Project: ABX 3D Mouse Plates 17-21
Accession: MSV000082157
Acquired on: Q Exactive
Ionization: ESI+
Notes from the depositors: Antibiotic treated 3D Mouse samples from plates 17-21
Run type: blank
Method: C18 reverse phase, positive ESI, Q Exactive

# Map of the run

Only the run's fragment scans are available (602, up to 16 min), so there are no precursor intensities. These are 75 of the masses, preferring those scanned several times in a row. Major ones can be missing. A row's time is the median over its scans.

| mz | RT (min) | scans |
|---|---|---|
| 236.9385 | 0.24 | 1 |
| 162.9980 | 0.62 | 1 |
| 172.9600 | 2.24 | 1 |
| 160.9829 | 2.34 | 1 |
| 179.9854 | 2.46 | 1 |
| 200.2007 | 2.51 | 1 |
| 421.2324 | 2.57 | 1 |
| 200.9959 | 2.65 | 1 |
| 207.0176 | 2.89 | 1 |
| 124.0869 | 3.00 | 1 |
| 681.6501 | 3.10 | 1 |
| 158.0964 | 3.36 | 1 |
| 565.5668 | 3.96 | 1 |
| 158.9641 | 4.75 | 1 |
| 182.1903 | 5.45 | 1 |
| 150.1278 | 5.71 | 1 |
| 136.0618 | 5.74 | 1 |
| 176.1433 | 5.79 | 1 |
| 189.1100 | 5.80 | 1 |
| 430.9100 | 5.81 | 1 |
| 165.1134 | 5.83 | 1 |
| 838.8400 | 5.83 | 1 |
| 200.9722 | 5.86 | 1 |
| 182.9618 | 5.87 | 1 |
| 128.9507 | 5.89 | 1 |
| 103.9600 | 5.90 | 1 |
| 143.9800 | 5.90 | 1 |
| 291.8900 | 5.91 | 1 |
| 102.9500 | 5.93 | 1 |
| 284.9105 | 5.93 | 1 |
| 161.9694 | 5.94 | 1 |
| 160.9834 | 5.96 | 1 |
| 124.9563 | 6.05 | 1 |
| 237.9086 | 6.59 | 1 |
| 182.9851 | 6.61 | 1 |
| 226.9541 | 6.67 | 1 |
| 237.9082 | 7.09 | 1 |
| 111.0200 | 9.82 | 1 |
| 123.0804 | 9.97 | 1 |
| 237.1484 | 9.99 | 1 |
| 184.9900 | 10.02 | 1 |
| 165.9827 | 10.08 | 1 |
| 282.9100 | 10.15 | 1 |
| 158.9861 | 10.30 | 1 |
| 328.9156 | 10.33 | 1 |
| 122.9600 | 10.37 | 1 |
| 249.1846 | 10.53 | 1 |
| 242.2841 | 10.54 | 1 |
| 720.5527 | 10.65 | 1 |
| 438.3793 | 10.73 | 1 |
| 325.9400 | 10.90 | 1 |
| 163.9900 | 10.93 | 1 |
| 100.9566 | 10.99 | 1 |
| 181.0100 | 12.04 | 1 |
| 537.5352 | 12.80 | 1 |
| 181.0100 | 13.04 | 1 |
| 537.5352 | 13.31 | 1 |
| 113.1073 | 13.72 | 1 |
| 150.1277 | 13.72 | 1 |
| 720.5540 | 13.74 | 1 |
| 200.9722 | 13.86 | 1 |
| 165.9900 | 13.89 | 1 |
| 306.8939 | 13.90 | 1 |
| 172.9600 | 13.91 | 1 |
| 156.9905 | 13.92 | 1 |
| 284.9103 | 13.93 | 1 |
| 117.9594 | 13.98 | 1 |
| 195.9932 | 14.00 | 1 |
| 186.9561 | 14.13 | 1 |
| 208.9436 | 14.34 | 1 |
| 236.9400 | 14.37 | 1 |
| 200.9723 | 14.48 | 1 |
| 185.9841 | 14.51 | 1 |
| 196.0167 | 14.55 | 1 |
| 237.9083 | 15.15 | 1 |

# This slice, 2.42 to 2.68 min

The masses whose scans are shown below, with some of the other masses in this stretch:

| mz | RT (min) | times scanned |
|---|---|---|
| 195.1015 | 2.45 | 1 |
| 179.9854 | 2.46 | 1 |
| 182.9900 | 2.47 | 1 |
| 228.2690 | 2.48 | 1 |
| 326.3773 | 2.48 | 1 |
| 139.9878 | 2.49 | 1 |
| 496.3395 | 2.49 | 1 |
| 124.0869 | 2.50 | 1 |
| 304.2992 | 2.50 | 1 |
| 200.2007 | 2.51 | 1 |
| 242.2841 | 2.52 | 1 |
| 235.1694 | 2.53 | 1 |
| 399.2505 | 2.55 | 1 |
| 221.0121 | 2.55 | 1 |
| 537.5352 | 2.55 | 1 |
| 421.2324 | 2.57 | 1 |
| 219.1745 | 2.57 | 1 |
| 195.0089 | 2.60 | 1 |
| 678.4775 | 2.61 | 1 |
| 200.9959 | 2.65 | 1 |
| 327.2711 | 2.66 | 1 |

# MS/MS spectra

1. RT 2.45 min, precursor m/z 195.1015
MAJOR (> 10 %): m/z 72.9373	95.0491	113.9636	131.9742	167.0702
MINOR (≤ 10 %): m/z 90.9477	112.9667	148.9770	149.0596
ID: Ion formula probably C11H15O3+. Much of the strong signal is not assigned to this ion.

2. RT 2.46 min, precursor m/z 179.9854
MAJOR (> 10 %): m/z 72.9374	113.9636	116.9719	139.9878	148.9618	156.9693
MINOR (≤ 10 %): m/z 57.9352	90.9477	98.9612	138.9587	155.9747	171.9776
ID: Likely iron adduct ion: FeC5H6N3O+. Estimated probability 0.97.

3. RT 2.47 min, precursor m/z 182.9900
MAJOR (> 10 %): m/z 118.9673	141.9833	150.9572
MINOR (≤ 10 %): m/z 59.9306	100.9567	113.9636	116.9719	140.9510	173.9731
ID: Reads as inorganic or metal-containing ion. Estimated probability 0.80.

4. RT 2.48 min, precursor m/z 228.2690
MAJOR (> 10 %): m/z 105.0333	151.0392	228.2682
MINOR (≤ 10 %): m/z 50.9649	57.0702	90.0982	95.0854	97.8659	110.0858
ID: Ion formula C15H34N+; adduct and structure open. A better scan would help confirm this.

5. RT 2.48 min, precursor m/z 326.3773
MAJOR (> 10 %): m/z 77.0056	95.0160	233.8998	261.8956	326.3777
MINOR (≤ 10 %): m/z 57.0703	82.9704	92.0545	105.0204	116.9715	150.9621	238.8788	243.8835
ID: Ion formula probably C22H48N+. A better scan would help confirm this. Much of the strong signal is not assigned to this ion.

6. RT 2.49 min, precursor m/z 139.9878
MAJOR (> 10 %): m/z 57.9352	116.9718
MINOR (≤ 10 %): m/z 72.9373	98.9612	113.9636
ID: Reads as inorganic or metal-containing ion. A better scan would help confirm this. Estimated probability 0.78.

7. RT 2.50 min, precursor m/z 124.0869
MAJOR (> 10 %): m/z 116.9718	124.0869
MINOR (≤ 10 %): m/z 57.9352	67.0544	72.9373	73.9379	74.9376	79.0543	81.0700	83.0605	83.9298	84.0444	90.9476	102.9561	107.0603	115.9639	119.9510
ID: Reads as inorganic or metal-containing ion. Estimated probability 0.80.

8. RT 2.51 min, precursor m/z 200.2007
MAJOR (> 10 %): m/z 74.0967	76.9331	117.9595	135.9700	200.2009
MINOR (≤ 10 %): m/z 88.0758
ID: C12H26NO+; most likely C12H25NO as [M+H]+. No structure assigned. Much of the strong signal is not assigned to this ion.

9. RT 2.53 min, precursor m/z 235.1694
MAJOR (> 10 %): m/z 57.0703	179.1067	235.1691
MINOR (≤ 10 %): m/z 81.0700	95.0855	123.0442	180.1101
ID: [M+H]+ of C15H22O2; a weak lead is 3,5-Ditert-butyl-4-hydroxybenzaldehyde, CC(C)(C)c1cc(C=O)cc(C(C)(C)C)c1O or something close to it. Estimated probability 0.58.
Chance of each structure for C15H22O2 [M+H]+:
  3,5-Ditert-butyl-4-hydroxybenzaldehyde, CC(C)(C)c1cc(C=O)cc(C(C)(C)C)c1O (0.44)
  3,5-Di-tert-butylsalicylaldehyde, CC(C)(C)c1cc(C=O)c(O)c(C(C)(C)C)c1 (0.06)
  not listed (0.50)
Peak assignments:
  57.0703 = C4H9+
  81.0700 = C6H9+
  95.0855 = C7H11+
  123.0442 = C7H7O2+
  179.1067 = C11H15O2+ (C4H8 lost)
  235.1691 = C15H23O2+ (precursor)

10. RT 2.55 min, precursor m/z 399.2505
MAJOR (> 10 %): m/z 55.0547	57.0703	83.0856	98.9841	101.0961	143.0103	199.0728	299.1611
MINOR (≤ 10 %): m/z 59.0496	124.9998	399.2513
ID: [M+H]+ of C18H39O7P; best candidate, uncertain: Tri(butoxyethyl)phosphate, CCCCOCCOP(=O)(OCCOCCCC)OCCOCCCC. Estimated probability 0.51. Likely class: Organic phosphoric acids and derivatives.
Chance of each structure for C18H39O7P [M+H]+:
  Tri(butoxyethyl)phosphate, CCCCOCCOP(=O)(OCCOCCCC)OCCOCCCC (0.51)
  not listed (0.49)
Peak assignments:
  55.0547 = C4H7+
  57.0703 = C4H9+
  59.0496 = C3H7O+
  83.0856 = C6H11+
  98.9841 = H4O4P+
  101.0961 = C6H13O+
  124.9998 = C2H6O4P+
  143.0103 = C2H8O5P+
  199.0728 = C6H16O5P+
  299.1611 = C12H28O6P+
  399.2513 = C18H40O7P+ (precursor)

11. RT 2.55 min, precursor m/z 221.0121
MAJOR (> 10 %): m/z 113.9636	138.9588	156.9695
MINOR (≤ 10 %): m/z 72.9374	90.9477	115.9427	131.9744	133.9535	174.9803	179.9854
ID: Reads as inorganic or metal-containing ion. Estimated probability 0.80.

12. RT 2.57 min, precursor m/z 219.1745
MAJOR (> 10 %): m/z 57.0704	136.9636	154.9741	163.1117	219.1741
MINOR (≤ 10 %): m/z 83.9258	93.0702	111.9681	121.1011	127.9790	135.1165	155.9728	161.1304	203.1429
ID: C15H23O+; most likely C15H22O as [M+H]+. No structure assigned.

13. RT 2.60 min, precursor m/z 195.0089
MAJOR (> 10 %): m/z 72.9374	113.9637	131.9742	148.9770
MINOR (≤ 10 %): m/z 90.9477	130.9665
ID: Reads as inorganic or metal-containing ion. Estimated probability 0.80.

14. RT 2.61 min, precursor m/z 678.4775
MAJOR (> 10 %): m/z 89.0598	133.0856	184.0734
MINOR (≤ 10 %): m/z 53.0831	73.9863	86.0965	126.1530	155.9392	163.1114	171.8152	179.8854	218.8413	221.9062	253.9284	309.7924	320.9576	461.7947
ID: No formula scored well. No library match.

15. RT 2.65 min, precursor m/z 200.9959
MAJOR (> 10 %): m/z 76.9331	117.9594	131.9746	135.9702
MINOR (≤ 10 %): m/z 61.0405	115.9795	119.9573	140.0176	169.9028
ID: Reads as inorganic or metal-containing ion. Estimated probability 0.80.

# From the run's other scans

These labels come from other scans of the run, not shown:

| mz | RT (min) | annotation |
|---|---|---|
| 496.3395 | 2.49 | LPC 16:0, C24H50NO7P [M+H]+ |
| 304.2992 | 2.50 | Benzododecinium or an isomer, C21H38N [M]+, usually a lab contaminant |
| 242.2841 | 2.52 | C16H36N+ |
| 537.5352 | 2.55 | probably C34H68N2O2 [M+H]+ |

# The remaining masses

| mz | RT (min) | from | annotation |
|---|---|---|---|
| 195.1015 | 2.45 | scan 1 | tentatively C11H15O3+ (the spectrum may be mixed) |
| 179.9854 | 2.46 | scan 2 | probably an iron adduct ion |
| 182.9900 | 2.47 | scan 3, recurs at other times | probably an inorganic or metal-containing ion (perhaps background, or a peak's tail) |
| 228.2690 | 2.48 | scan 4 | probably C15H34N+ |
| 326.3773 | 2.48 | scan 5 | tentatively C22H48N+ (the spectrum may be mixed) |
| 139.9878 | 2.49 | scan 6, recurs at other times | probably an inorganic or metal-containing ion (perhaps background, or a peak's tail) |
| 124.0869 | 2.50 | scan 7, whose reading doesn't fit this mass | unlabelled |
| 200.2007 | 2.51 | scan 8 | probably C12H25NO [M+H]+ (the spectrum may be mixed) |
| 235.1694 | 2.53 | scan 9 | tentatively 3,5-Ditert-butyl-4-hydroxybenzaldehyde or an isomer, C15H22O2 [M+H]+, usually a lab contaminant |
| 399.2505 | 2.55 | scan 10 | tentatively Tri(butoxyethyl)phosphate, C18H39O7P [M+H]+, usually a lab contaminant |
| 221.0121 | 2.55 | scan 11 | probably an inorganic or metal-containing ion |
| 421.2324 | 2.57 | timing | probably [M+Na]+ of the molecule that gives 399.2505 (tentatively Tri(butoxyethyl)phosphate), usually a lab contaminant |
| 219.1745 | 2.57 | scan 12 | probably C15H22O [M+H]+ |
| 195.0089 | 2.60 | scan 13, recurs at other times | probably an inorganic or metal-containing ion (perhaps background, or a peak's tail) |
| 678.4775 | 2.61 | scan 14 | unlabelled |
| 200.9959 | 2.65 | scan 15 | probably an inorganic or metal-containing ion |
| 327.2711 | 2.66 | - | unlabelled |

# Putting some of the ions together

- At 2.55 min, 2 masses probably come from one molecule, tentatively Tri(butoxyethyl)phosphate (C18H39O7P), usually a lab contaminant: 399.2505 [M+H]+ and 421.2324 [M+Na]+.